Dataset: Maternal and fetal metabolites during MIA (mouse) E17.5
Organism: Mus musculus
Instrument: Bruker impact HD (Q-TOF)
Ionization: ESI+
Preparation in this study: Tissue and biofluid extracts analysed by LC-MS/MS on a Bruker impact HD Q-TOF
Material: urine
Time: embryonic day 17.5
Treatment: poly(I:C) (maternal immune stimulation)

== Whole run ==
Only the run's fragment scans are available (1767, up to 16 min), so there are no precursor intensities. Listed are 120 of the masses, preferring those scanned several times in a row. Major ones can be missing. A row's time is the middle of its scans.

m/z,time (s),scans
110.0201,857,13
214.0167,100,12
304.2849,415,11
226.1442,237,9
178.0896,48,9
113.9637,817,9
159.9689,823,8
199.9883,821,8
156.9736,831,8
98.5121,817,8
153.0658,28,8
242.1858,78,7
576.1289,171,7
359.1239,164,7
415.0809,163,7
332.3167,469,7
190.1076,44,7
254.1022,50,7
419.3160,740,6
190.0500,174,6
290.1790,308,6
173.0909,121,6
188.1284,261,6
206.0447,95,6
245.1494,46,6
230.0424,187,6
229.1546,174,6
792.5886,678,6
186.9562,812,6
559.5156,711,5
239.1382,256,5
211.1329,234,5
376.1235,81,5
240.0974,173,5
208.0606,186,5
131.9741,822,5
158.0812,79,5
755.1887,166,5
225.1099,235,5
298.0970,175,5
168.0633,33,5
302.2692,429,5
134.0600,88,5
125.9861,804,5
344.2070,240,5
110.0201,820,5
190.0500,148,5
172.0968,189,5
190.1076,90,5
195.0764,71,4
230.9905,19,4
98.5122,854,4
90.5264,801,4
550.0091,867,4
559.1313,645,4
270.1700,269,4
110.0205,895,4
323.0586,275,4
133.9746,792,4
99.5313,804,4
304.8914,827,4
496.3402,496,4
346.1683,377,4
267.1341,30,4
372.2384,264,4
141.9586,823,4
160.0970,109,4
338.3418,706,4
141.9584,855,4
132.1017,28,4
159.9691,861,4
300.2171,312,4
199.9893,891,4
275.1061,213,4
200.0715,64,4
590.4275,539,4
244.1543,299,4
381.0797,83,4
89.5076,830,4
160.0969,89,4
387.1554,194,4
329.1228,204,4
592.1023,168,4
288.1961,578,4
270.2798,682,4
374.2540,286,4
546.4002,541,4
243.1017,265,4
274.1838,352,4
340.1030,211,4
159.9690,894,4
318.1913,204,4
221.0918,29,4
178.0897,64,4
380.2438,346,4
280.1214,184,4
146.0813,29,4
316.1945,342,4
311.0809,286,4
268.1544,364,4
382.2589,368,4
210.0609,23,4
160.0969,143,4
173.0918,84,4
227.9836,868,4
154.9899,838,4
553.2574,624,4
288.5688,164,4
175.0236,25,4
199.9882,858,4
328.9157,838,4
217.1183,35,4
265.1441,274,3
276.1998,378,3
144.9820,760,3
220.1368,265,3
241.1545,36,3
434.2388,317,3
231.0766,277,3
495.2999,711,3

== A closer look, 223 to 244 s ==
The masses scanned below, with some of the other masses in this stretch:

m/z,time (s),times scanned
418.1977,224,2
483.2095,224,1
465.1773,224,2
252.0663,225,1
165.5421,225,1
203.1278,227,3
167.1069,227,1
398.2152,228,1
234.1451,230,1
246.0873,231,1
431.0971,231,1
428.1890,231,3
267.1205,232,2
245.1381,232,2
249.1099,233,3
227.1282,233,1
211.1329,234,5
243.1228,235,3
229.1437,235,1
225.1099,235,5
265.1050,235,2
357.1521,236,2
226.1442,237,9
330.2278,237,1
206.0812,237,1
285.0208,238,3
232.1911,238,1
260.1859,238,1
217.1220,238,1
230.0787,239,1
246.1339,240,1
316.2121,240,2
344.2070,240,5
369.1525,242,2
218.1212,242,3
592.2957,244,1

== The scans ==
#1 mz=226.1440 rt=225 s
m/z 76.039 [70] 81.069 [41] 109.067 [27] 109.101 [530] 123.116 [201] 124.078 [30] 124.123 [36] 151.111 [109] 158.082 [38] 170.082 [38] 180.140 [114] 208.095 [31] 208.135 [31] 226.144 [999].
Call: Composition C12H20NO3+; not identified further. Likely class: Carboxylic acids and derivatives.
Fragment ions: m/z 76.039 C2H6NO2+; m/z 81.069 C6H9+; m/z 109.101 C8H13+; m/z 123.116 C9H15+; m/z 151.111 C10H15O+ loss of C2H5NO2; m/z 158.082 C7H12NO3+ loss of C5H8; m/z 170.082 C8H12NO3+ loss of C4H8; m/z 180.140 C11H18NO+ loss of CH2O2; m/z 226.144 C12H20NO3+ precursor

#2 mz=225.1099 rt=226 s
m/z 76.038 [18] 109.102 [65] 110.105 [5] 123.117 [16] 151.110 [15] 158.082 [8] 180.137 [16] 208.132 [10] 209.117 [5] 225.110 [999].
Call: Composition C10H18NaO4+; not identified further. Another ion of the same compound would help confirm this.
Fragment ions: m/z 109.102 C8H13+; m/z 123.117 C9H15+; m/z 151.110 C8H16NaO+ loss of C2H2O3; m/z 225.110 C10H18NaO4+ precursor

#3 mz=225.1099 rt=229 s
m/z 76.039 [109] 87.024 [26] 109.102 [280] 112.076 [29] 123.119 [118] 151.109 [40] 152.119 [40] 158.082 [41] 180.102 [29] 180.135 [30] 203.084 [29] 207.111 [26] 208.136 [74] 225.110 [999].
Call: Tentative composition C10H18NaO4+. Another ion of the same compound would help confirm this.

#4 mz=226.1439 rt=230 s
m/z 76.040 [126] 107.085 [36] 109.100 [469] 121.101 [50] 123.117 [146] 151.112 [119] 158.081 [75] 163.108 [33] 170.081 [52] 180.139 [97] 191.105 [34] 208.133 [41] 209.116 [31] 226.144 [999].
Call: Composition C12H20NO3+; not identified further. Likely class: Carboxylic acids and derivatives.
Fragment ions: m/z 76.040 C2H6NO2+; m/z 107.085 C8H11+; m/z 109.100 C8H13+; m/z 121.101 C9H13+; m/z 123.117 C9H15+; m/z 151.112 C10H15O+ loss of C2H5NO2; m/z 158.081 C7H12NO3+ loss of C5H8; m/z 170.081 C8H12NO3+ loss of C4H8; m/z 180.139 C11H18NO+ loss of CH2O2; m/z 208.133 C12H18NO2+ loss of H2O; m/z 209.116 C12H17O3+ loss of NH3; m/z 226.144 C12H20NO3+ precursor

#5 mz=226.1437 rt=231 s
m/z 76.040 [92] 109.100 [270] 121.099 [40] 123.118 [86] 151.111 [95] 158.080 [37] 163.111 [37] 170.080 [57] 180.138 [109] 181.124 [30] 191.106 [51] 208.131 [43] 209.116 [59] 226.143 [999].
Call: Composition C12H20NO3+; not identified further. Likely class: Carboxylic acids and derivatives.
Fragment ions: m/z 76.040 C2H6NO2+; m/z 109.100 C8H13+; m/z 123.118 C9H15+; m/z 151.111 C10H15O+ loss of C2H5NO2; m/z 158.080 C7H12NO3+ loss of C5H8; m/z 163.111 C11H15O+ loss of CH5NO2; m/z 170.080 C8H12NO3+ loss of C4H8; m/z 180.138 C11H18NO+ loss of CH2O2; m/z 191.106 C12H15O2+ loss of H2O + NH3; m/z 209.116 C12H17O3+ loss of NH3; m/z 226.143 C12H20NO3+ precursor

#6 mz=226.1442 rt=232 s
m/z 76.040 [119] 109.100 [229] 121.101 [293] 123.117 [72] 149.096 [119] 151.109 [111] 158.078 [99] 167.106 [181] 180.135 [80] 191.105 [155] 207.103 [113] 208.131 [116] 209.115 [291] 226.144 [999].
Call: Composition C12H20NO3+; not identified further.
Fragment ions: m/z 76.040 C2H6NO2+; m/z 109.100 C8H13+; m/z 121.101 C9H13+; m/z 123.117 C9H15+; m/z 149.096 C10H13O+ loss of C2H7NO2; m/z 167.106 C10H15O2+ loss of C2H5NO; m/z 208.131 C12H18NO2+ loss of H2O; m/z 226.144 C12H20NO3+ precursor

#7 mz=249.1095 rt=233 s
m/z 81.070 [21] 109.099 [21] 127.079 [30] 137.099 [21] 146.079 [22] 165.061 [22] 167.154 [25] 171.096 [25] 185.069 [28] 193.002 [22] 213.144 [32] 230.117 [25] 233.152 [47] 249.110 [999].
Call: Composition C12H18NaO4+; not identified further. Another ion of the same compound would help confirm this.

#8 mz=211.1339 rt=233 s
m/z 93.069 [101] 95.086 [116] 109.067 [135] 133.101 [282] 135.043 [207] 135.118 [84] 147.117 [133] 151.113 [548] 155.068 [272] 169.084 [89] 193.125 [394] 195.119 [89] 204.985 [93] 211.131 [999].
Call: Composition C12H19O3+; not identified further.

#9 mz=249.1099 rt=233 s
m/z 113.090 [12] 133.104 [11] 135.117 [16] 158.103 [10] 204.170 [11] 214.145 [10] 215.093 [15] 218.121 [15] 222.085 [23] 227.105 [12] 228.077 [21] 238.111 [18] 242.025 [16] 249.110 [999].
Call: Tentative composition C12H18NaO4+.

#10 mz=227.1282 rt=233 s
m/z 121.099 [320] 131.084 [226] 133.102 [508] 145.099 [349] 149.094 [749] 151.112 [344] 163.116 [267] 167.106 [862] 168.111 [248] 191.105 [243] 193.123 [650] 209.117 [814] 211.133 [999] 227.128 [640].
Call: Composition C12H19O4+; not identified further.

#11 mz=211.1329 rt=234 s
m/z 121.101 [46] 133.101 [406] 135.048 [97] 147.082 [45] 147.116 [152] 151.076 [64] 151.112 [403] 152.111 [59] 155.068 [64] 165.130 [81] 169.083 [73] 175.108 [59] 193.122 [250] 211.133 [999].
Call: Composition C12H19O3+; not identified further.
Fragment ions: m/z 121.101 C9H13+ loss of C3H6O3; m/z 133.101 C10H13+ loss of C2H6O3; m/z 147.082 C10H11O+; m/z 147.116 C11H15+ loss of CH2O2 + H2O; m/z 151.076 C9H11O2+ loss of C3H8O; m/z 151.112 C10H15O+ loss of C2H4O2; m/z 193.122 C12H17O2+ loss of H2O; m/z 211.133 C12H19O3+ precursor

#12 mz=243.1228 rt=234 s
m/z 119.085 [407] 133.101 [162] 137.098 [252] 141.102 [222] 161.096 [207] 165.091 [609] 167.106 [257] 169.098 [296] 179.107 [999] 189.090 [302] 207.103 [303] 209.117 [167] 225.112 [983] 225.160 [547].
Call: Ion C12H19O5+, likely [M+H]+ of C12H18O5; structure open.
Fragment ions: m/z 119.085 C9H11+; m/z 133.101 C10H13+; m/z 161.096 C11H13O+; m/z 165.091 C10H13O2+ loss of C2H6O3; m/z 167.106 C10H15O2+ loss of C2H4O3; m/z 179.107 C11H15O2+ loss of CH2O2 + H2O; m/z 189.090 C12H13O2+ loss of 3 H2O; m/z 207.103 C12H15O3+ loss of 2 H2O; m/z 225.112 C12H17O4+ loss of H2O
Structure candidates for C12H18O5 [M+H]+, most likely first: O=C(O)CCC12CCCCC1(O)OC(=O)CC2: 10%; O=C(O)CCC1(CCC(=O)O)CCCCC1=O: 9%; O=C(O)CCCCC1C(=O)CCC1CC(=O)O (in silico): 7%; CC1CCC(CC(=O)O)C(CCC(=O)O)C1=O: 5%; 3-[3-(2-carboxyethyl)-2-oxocyclohexyl]propanoic acid, O=C(O)CCC1CCCC(CCC(=O)O)C1=O: 4%; not listed: 65%

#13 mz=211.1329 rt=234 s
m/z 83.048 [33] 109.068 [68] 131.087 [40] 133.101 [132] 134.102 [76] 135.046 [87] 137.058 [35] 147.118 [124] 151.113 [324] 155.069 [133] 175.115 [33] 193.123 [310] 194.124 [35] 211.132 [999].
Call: Composition C12H19O3+; not identified further. This scan alone may not settle the call.
Fragment ions: m/z 133.101 C10H13+ loss of C2H6O3; m/z 147.118 C11H15+ loss of CH2O2 + H2O; m/z 151.113 C10H15O+ loss of C2H4O2; m/z 155.069 C8H11O3+ loss of C4H8; m/z 193.123 C12H17O2+ loss of H2O; m/z 211.132 C12H19O3+ precursor

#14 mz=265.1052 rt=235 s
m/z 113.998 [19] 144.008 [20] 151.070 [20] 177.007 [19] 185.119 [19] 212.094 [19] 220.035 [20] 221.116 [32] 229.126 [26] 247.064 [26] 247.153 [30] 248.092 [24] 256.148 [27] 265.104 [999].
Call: Appears at about the same time as scan 12, and the two masses fit one molecule, C12H18O5, as [M+H]+ there and [M+Na]+ here. That would make the ion C12H18NaO5+.

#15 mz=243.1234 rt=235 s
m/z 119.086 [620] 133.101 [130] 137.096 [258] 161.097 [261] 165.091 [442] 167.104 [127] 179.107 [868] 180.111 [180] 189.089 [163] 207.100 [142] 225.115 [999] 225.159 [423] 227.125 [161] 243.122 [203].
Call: Tentative composition C12H19O5+. This scan alone may not settle the call.
Fragment ions: m/z 119.086 C9H11+; m/z 133.101 C10H13+; m/z 137.096 C9H13O+; m/z 161.097 C11H13O+; m/z 165.091 C10H13O2+ loss of C2H6O3; m/z 179.107 C11H15O2+ loss of CH2O2 + H2O; m/z 189.089 C12H13O2+ loss of 3 H2O; m/z 207.100 C12H15O3+ loss of 2 H2O; m/z 243.122 C12H19O5+ precursor

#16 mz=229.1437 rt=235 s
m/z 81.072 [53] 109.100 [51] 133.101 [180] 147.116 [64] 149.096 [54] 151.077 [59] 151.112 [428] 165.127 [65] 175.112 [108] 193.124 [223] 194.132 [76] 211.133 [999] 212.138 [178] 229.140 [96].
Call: Ion C12H21O4+, likely [M+H]+ of C12H20O4; structure open.
Fragment ions: m/z 109.100 C8H13+; m/z 133.101 C10H13+; m/z 147.116 C11H15+; m/z 149.096 C10H13O+; m/z 151.112 C10H15O+ loss of C2H6O3; m/z 165.127 C11H17O+ loss of CH2O2 + H2O; m/z 175.112 C12H15O+ loss of 3 H2O; m/z 211.133 C12H19O3+ loss of H2O

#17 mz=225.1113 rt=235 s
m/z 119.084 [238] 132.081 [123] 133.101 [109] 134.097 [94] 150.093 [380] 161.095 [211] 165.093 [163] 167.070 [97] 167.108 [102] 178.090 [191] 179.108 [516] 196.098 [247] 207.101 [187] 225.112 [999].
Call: Tentative composition C12H17O4+.

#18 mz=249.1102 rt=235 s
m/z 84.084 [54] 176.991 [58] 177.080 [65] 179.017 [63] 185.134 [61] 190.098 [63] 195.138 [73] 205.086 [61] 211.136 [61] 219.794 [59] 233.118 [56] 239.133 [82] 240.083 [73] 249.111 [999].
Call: Composition C12H18NaO4+; not identified further. Another ion of the same compound would help confirm this.

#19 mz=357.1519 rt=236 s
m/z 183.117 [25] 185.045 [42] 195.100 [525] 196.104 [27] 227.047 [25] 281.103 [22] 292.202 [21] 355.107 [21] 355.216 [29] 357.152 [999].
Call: Tentative composition C15H26NaO8+.
Fragment ions: m/z 183.117 C14H15+; m/z 185.045 C8H9O5+; m/z 195.100 C9H16NaO3+; m/z 357.152 C15H26NaO8+ precursor

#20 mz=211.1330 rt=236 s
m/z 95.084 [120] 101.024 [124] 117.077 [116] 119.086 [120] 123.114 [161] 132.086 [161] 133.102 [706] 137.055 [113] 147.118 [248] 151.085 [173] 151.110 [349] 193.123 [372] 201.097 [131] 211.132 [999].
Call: Comes out with scan 16, and the two masses fit one molecule, C12H20O4, as [M+H]+ there and [M+H-H2O]+ here. The ion is then C12H19O3+.

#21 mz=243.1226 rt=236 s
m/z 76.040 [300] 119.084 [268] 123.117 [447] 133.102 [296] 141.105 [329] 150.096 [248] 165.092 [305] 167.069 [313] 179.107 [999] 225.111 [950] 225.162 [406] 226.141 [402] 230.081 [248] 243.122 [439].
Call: Composition C12H19O5+; not identified further.

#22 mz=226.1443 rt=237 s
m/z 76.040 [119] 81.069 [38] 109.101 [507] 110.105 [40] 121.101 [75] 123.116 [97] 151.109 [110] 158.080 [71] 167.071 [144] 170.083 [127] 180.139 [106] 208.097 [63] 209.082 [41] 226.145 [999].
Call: Ion C12H20NO3+, likely [M+H]+ of C12H19NO3; structure open.
Fragment ions: m/z 76.040 C2H6NO2+; m/z 81.069 C6H9+; m/z 109.101 C8H13+; m/z 121.101 C9H13+; m/z 123.116 C9H15+; m/z 158.080 C7H12NO3+ loss of C5H8; m/z 167.071 C9H11O3+ loss of C3H9N; m/z 180.139 C11H18NO+ loss of CH2O2; m/z 226.145 C12H20NO3+ precursor

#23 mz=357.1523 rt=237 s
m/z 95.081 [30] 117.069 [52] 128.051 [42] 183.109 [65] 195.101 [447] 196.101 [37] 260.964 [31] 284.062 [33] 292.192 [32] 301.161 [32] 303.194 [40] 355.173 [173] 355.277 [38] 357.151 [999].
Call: Tentative composition C15H26NaO8+. This scan alone may not settle the call.
Fragment ions: m/z 117.069 C9H9+; m/z 301.161 C13H26NaO6+ loss of C2O2; m/z 357.151 C15H26NaO8+ precursor

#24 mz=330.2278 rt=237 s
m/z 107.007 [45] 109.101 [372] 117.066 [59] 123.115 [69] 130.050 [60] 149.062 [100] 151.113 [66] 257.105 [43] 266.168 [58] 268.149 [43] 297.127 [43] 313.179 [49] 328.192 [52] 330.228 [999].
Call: Tentative composition C17H32NO5+.

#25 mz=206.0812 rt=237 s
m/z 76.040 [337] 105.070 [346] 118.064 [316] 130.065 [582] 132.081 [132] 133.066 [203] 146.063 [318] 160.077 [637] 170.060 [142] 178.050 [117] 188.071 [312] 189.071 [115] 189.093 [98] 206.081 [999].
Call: Composition C11H12NO3+; not identified further.
Fragment ions: m/z 76.040 C2H6NO2+; m/z 105.070 C8H9+; m/z 118.064 C8H8N+ loss of C3H4O3; m/z 130.065 C9H8N+ loss of C2H4O3; m/z 132.081 C9H10N+ loss of C2H2O3; m/z 133.066 C9H9O+ loss of C2H3NO2; m/z 160.077 C10H10NO+ loss of CH2O2; m/z 170.060 C11H8NO+ loss of 2 H2O; m/z 178.050 C9H8NO3+ loss of C2H4; m/z 188.071 C11H10NO2+ loss of H2O; m/z 206.081 C11H12NO3+ precursor

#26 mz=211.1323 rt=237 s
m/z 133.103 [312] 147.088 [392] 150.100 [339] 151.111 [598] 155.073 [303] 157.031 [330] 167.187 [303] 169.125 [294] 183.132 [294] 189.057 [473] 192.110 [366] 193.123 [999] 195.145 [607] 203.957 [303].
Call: Elutes with scan 16, and the two masses fit one molecule, C12H20O4, as [M+H]+ there and [M+H-H2O]+ here. Going by this scan only: Losses from the precursor: H2O to 193.123, C2H4O2 to 151.111. No confident formula. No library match.

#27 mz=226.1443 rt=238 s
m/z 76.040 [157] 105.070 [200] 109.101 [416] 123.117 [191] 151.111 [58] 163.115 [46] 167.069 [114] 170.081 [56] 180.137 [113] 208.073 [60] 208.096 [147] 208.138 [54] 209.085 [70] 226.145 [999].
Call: Ion C12H20NO3+, likely [M+H]+ of C12H19NO3; structure open. Likely class: Carboxylic acids and derivatives.
Fragment ions: m/z 76.040 C2H6NO2+; m/z 105.070 C8H9+; m/z 109.101 C8H13+; m/z 123.117 C9H15+; m/z 151.111 C10H15O+ loss of C2H5NO2; m/z 170.081 C8H12NO3+ loss of C4H8; m/z 226.145 C12H20NO3+ precursor

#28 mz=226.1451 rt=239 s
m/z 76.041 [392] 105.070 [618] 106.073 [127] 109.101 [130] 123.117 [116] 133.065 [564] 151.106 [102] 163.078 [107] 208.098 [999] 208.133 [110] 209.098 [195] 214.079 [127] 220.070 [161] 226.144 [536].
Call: Tentative composition C12H20NO3+.

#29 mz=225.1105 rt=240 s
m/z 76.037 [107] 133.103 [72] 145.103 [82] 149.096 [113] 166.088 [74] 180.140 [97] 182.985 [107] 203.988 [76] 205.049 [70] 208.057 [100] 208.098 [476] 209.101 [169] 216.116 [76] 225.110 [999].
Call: No confident formula. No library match.

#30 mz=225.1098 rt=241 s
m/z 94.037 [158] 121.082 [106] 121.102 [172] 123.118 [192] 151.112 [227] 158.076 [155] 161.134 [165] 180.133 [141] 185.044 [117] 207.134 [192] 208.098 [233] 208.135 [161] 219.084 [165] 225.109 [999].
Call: Fragments with one fitting formula: 123.118 C9H15+. No confident formula. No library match.

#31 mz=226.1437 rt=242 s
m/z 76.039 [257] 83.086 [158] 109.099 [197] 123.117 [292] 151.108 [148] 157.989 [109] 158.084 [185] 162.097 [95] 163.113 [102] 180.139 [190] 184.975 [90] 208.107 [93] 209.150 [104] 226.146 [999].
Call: Composition C12H20NO3+; not identified further.

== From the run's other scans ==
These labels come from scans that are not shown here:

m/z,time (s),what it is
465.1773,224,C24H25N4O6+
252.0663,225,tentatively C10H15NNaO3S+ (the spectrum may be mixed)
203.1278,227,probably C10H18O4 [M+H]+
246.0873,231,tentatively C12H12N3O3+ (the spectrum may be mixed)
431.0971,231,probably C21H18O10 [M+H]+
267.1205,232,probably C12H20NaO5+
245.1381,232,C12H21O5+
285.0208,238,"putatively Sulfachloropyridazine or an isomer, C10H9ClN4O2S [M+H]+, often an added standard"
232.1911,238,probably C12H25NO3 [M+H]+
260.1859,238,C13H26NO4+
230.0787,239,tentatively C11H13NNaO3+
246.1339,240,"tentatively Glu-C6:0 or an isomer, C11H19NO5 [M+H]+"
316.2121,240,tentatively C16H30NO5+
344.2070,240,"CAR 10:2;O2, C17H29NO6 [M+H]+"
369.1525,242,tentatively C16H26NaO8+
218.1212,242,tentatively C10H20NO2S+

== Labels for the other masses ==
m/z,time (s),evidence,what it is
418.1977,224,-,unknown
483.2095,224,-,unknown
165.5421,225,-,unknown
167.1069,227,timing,probably [M+H-2H2O]+ of the molecule that gives 203.1278 (C10H18O4)
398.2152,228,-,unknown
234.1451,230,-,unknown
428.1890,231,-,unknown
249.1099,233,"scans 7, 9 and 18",probably C12H18NaO4+
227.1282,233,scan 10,probably C12H19O4+
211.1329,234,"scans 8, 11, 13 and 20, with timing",probably [M+H-H2O]+ of the molecule that gives 229.1437 (C12H20O4)
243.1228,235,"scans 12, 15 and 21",probably C12H18O5 [M+H]+
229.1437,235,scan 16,probably C12H20O4 [M+H]+
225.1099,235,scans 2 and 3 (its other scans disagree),probably C10H18NaO4+
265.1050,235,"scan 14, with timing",probably [M+Na]+ of the molecule that gives 243.1228 (C12H18O5)
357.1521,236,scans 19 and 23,tentatively C15H26NaO8+
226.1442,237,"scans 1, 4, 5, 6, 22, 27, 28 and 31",probably C12H19NO3 [M+H]+
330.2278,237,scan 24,tentatively C17H32NO5+
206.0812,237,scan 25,C11H12NO3+
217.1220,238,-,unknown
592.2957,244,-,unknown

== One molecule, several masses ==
- At 227 s, 2 masses probably come from one molecule, C10H18O4: 203.1278 [M+H]+ and 167.1069 [M+H-2H2O]+.
- At 235 s, 2 masses probably come from one molecule, C12H18O5: 243.1228 [M+H]+ and 265.1050 [M+Na]+.
- At 235 s, 2 masses probably come from one molecule, C12H20O4: 229.1437 [M+H]+ and 211.1329 [M+H-H2O]+.